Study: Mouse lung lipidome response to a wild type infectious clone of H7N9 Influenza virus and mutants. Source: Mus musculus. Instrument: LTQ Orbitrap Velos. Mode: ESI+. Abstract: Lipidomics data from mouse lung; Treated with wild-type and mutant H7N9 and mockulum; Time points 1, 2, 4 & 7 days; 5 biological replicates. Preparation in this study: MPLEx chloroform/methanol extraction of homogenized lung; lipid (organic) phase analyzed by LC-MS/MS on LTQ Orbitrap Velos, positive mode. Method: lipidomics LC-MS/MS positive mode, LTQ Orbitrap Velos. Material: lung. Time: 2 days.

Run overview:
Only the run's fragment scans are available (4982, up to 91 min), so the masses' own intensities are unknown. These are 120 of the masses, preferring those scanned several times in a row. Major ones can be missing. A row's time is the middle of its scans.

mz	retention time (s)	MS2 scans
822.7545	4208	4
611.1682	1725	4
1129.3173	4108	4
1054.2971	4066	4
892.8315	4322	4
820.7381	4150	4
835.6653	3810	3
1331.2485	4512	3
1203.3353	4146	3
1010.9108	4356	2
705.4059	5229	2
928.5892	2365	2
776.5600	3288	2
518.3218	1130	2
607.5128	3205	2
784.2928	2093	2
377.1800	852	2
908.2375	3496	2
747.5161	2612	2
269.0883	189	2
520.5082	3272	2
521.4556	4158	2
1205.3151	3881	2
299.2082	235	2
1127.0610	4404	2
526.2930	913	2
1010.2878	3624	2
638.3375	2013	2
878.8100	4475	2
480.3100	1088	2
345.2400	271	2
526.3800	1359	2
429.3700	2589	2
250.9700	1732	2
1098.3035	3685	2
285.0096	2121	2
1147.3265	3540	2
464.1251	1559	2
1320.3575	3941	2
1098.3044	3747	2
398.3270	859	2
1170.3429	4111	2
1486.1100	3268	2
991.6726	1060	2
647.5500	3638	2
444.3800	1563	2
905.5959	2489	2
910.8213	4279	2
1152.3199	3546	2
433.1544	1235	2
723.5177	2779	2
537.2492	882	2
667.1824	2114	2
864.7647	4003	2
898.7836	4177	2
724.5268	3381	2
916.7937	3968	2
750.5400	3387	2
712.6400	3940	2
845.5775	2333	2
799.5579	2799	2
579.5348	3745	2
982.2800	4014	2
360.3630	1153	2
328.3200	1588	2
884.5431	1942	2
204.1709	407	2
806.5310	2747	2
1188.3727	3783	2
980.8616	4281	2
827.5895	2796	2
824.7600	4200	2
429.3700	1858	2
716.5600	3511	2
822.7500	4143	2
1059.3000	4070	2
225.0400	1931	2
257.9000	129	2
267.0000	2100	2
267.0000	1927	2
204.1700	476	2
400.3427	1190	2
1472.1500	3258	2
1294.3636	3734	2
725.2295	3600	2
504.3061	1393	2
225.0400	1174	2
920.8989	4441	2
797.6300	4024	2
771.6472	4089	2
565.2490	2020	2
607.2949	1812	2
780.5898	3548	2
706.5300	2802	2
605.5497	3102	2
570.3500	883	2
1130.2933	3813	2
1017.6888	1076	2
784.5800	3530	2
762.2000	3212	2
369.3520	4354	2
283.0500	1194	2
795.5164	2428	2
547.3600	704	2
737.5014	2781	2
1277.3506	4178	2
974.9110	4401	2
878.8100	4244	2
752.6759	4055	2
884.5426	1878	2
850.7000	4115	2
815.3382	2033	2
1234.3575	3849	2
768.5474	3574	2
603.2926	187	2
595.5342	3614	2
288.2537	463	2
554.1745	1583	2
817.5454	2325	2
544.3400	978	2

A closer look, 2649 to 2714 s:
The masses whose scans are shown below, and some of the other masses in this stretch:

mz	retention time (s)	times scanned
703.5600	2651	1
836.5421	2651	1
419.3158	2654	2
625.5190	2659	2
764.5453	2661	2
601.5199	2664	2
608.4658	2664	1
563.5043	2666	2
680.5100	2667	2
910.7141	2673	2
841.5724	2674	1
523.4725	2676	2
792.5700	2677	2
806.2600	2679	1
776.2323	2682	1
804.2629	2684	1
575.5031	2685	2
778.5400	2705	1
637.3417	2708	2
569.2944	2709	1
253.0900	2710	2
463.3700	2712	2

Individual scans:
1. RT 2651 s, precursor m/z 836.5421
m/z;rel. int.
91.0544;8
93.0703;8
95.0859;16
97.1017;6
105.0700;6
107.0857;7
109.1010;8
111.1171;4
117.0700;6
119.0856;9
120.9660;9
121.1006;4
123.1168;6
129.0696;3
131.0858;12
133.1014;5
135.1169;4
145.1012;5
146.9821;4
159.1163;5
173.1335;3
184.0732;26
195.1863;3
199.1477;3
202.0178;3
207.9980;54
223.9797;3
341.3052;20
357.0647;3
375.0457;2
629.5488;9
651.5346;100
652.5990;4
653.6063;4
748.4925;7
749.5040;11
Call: Tentatively the lipid PS 40:6 (C46H78NO10P, [M+H]+). Confidence 0.67.
Peak formulas, by exact mass: 749.5040 C42H72NO8P+• | 748.4925 C42H71NO8P+ | 629.5488 C41H73O4+ | 341.3052 C21H41O3+ | 184.0732 C5H15NO4P+ | 159.1163 C12H15+ | 145.1012 C11H13+ | 133.1014 C10H13+ | 131.0858 C10H11+ | 123.1168 C9H15+ | 121.1006 C9H13+ | 119.0856 C9H11+ | 117.0700 C9H9+ | 109.1010 C8H13+ | 107.0857 C8H11+ | 105.0700 C8H9+ | 97.1017 C7H13+ | 95.0859 C7H11+ | 93.0703 C7H9+ | 91.0544 C7H7+

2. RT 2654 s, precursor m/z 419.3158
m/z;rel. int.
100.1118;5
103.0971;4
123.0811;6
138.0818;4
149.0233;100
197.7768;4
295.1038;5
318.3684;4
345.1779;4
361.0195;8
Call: Likely formula C26H42O4 ([M+H]+, ion C26H43O4+). Confidence 0.94. Class: Benzene and substituted derivatives.
Peak formulas, by exact mass: 149.0233 C8H5O3+ | 123.0811 C8H11O+

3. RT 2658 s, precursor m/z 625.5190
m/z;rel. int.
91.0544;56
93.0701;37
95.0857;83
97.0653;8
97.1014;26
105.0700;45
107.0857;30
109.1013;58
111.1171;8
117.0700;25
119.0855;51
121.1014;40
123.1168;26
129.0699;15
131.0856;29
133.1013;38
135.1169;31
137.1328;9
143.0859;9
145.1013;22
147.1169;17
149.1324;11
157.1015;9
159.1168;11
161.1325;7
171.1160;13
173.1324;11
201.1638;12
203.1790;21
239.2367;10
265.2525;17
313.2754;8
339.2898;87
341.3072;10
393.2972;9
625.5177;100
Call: Likely formula C41H70O5 ([M+H-H2O]+, ion C41H69O4+). Confidence 0.98. Class: Glycerolipids.
Peak formulas, by exact mass: 625.5177 C41H69O4+ precursor | 341.3072 C21H41O3+ | 339.2898 C21H39O3+ | 313.2754 C19H37O3+ | 265.2525 C18H33O+ | 239.2367 C16H31O+ | 203.1790 C15H23+ | 201.1638 C15H21+ | 173.1324 C13H17+ | 161.1325 C12H17+ | 159.1168 C12H15+ | 157.1015 C12H13+ | 149.1324 C11H17+ | 147.1169 C11H15+ | 145.1013 C11H13+ | 143.0859 C11H11+ | 137.1328 C10H17+ | 135.1169 C10H15+ | 133.1013 C10H13+ | 131.0856 C10H11+ | 129.0699 C10H9+ | 123.1168 C9H15+ | 121.1014 C9H13+ | 119.0855 C9H11+ | 117.0700 C9H9+ | 111.1171 C8H15+ | 109.1013 C8H13+ | 107.0857 C8H11+ | 105.0700 C8H9+ | 97.1014 C7H13+ | 97.0653 C6H9O+ | 95.0857 C7H11+ | 93.0701 C7H9+ | 91.0544 C7H7+

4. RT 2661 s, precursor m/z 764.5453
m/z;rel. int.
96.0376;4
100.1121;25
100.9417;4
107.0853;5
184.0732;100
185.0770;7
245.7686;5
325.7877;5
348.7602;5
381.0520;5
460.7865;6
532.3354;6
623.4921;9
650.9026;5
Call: [M+H]+ of PS 34:0, C40H78NO10P. Confidence 0.93.
Peak formulas, by exact mass: 623.4921 C37H67O7+ | 184.0732 C5H15NO4P+ | 107.0853 C8H11+ | 100.1121 C6H14N+

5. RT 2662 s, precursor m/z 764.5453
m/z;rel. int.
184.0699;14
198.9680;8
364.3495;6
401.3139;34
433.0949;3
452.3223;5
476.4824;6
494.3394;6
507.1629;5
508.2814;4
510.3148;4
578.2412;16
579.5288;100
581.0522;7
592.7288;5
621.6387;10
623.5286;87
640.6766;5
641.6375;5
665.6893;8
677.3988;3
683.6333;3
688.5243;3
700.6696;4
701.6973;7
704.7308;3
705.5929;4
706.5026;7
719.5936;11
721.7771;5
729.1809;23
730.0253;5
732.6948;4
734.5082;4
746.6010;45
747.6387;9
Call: Ion formula C40H79NO10P+; adduct and structure open. Confidence 0.92. Class: Glycerophospholipids.
Peak formulas, by exact mass: 706.5026 C37H73NO9P+ | 623.5286 C38H71O6+ | 476.4824 C32H62NO+

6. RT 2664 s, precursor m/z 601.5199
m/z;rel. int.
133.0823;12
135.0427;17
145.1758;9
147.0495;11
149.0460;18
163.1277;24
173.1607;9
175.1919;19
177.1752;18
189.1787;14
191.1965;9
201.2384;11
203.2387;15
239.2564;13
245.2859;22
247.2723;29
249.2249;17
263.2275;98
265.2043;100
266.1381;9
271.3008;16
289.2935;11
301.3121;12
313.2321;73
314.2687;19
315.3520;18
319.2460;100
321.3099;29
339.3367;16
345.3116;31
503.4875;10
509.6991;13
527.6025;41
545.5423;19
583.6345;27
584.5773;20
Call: Best ion formula, uncertain: C39H69O4+. This scan alone may not settle the call. Some main peaks are unassigned, so the spectrum may be mixed.

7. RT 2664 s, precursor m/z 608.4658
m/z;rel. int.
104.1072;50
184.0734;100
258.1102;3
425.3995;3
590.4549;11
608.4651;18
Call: Fragments are those of a lysophosphatidylcholine. Mass fits LPC 24:0, C32H66NO7P, as [M+H]+.
Peak formulas, by exact mass: 608.4651 C32H67NO7P+ precursor | 590.4549 C32H65NO6P+ | 184.0734 C5H15NO4P+ | 104.1072 C5H14NO+

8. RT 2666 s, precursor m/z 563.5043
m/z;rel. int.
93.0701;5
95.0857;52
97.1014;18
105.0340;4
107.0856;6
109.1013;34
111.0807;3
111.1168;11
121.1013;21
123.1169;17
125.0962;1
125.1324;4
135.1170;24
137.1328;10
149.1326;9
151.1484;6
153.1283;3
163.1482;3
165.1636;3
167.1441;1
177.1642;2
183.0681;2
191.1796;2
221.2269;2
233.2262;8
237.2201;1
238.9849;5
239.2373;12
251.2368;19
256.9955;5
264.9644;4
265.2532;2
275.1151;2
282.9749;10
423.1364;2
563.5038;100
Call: Best ion formula, uncertain: C36H67O4+.
Peak formulas, by exact mass: 563.5038 C36H67O4+ precursor | 251.2368 C17H31O+ | 239.2373 C16H31O+ | 233.2262 C17H29+ | 165.1636 C12H21+ | 163.1482 C12H19+ | 153.1283 C10H17O+ | 151.1484 C11H19+ | 149.1326 C11H17+ | 137.1328 C10H17+ | 135.1170 C10H15+ | 125.1324 C9H17+ | 123.1169 C9H15+ | 121.1013 C9H13+ | 111.1168 C8H15+ | 111.0807 C7H11O+ | 109.1013 C8H13+ | 107.0856 C8H11+ | 105.0340 C7H5O+ | 97.1014 C7H13+ | 95.0857 C7H11+ | 93.0701 C7H9+

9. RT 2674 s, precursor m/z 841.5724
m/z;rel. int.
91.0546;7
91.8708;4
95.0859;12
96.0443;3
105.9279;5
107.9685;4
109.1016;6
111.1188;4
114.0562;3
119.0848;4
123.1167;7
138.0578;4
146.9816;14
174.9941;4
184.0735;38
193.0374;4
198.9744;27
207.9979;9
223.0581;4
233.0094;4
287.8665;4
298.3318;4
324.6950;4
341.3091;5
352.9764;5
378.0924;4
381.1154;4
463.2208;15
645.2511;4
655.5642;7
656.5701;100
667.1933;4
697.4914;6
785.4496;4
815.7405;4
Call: Low-mass fragments fit 123.1167 C9H15+, 109.1016 C8H13+, 95.0859 C7H11+, 91.0546 C7H7+. No confident formula. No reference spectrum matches.

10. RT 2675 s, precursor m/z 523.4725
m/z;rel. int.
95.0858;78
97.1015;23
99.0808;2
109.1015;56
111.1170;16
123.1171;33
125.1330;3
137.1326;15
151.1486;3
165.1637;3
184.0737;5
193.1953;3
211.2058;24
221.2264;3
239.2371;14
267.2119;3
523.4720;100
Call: Ion formula C33H63O4+; adduct and structure open. Confidence 0.96. Class: Glycerolipids.
Peak formulas, by exact mass: 523.4720 C33H63O4+ precursor | 239.2371 C16H31O+ | 211.2058 C14H27O+ | 193.1953 C14H25+ | 137.1326 C10H17+ | 123.1171 C9H15+ | 111.1170 C8H15+ | 109.1015 C8H13+ | 97.1015 C7H13+ | 95.0858 C7H11+

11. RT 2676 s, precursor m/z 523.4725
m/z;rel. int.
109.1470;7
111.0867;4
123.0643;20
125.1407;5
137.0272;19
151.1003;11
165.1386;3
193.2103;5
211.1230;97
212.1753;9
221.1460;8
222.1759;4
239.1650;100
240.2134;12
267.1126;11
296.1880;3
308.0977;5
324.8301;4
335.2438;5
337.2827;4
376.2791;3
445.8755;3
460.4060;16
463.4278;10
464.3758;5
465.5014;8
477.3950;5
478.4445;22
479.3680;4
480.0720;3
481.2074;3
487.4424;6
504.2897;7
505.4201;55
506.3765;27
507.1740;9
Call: Ion formula C33H63O4+; adduct and structure open. This scan alone may not settle the call.

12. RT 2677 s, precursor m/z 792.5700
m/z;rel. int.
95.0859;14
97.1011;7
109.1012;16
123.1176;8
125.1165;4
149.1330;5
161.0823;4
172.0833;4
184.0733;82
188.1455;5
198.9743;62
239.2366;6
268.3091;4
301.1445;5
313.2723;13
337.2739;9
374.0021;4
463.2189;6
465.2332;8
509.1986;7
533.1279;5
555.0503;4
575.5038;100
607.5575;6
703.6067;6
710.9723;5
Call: Best ion formula, uncertain: C42H83NO10P+. This scan alone may not settle the call. Confidence 0.63.
Peak formulas, by exact mass: 575.5038 C37H67O4+ | 337.2739 C21H37O3+ | 301.1445 C18H21O4+ | 239.2366 C16H31O+ | 184.0733 C5H15NO4P+ | 149.1330 C11H17+ | 123.1176 C9H15+ | 109.1012 C8H13+ | 97.1011 C7H13+ | 95.0859 C7H11+

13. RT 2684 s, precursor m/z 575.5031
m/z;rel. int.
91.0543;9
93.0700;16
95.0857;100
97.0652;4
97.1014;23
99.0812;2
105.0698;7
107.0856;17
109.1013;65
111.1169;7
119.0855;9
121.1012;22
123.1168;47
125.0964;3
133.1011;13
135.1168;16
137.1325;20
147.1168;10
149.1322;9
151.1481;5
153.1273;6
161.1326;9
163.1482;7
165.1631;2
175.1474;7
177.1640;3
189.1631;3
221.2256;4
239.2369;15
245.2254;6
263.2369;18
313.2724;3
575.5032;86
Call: Best ion formula, uncertain: C37H67O4+. Confidence 0.56.
Peak formulas, by exact mass: 575.5032 C37H67O4+ precursor | 263.2369 C18H31O+ | 245.2254 C18H29+ | 239.2369 C16H31O+ | 175.1474 C13H19+ | 163.1482 C12H19+ | 161.1326 C12H17+ | 153.1273 C10H17O+ | 151.1481 C11H19+ | 149.1322 C11H17+ | 147.1168 C11H15+ | 137.1325 C10H17+ | 135.1168 C10H15+ | 133.1011 C10H13+ | 123.1168 C9H15+ | 121.1012 C9H13+ | 119.0855 C9H11+ | 111.1169 C8H15+ | 109.1013 C8H13+ | 107.0856 C8H11+ | 105.0698 C8H9+ | 97.1014 C7H13+ | 95.0857 C7H11+ | 93.0700 C7H9+ | 91.0543 C7H7+

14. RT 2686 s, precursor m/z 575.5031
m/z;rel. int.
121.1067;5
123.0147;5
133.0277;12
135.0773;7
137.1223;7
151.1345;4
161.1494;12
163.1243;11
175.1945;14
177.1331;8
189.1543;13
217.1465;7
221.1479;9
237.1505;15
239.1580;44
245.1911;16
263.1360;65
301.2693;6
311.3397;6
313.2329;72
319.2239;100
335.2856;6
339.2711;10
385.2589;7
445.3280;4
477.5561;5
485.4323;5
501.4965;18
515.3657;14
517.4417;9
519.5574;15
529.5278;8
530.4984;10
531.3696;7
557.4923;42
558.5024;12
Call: Best ion formula, uncertain: C37H67O4+.

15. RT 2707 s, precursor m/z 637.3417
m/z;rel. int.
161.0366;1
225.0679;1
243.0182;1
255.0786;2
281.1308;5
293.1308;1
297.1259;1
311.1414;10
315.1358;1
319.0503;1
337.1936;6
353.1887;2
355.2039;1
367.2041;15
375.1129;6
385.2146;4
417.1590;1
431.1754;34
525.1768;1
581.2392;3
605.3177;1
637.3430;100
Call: Tentative formulas, best first: C34H55O7P2+, score 0.37. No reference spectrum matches.

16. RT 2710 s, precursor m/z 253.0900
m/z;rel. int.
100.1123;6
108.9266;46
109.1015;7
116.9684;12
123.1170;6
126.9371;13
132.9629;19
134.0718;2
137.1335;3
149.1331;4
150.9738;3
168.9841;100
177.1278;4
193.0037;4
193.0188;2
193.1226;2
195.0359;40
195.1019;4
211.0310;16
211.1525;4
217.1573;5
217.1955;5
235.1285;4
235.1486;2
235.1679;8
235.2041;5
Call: Low-mass fragments fit 123.1170 C9H15+, 109.1015 C8H13+. No confident formula. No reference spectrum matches.

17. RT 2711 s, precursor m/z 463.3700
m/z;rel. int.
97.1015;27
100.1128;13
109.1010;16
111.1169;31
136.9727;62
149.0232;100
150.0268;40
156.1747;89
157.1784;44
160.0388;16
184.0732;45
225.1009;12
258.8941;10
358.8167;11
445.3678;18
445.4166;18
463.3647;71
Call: Low-mass fragments fit 156.1747 C10H22N+, 111.1169 C8H15+, 109.1010 C8H13+, 100.1128 C6H14N+, 97.1015 C7H13+. No confident formula. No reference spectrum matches.

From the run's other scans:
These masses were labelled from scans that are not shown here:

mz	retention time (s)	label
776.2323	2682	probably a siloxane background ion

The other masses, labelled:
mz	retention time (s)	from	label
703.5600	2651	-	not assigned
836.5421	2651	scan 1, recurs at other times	tentatively PS 40:6, C46H78NO10P [M+H]+ (perhaps background, or a peak's tail)
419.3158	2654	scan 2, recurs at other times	probably C26H42O4 [M+H]+ (perhaps background, or a peak's tail)
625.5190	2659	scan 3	probably C41H70O5 [M+H-H2O]+
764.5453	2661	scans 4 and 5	PS 34:0, C40H78NO10P [M+H]+
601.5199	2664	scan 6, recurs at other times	tentatively C39H69O4+ (the spectrum may be mixed) (perhaps background, or a peak's tail)
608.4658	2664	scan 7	LPC 24:0, C32H66NO7P [M+H]+
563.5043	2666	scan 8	tentatively C36H67O4+
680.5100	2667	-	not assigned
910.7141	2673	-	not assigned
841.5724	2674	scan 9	not assigned
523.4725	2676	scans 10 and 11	C33H63O4+
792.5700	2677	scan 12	tentatively C42H83NO10P+
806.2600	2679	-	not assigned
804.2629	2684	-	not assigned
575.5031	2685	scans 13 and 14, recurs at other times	tentatively C37H67O4+ (perhaps background, or a peak's tail)
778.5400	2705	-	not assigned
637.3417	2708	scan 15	not assigned
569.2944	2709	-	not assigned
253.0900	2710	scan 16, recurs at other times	not assigned (perhaps background, or a peak's tail)
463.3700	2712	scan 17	not assigned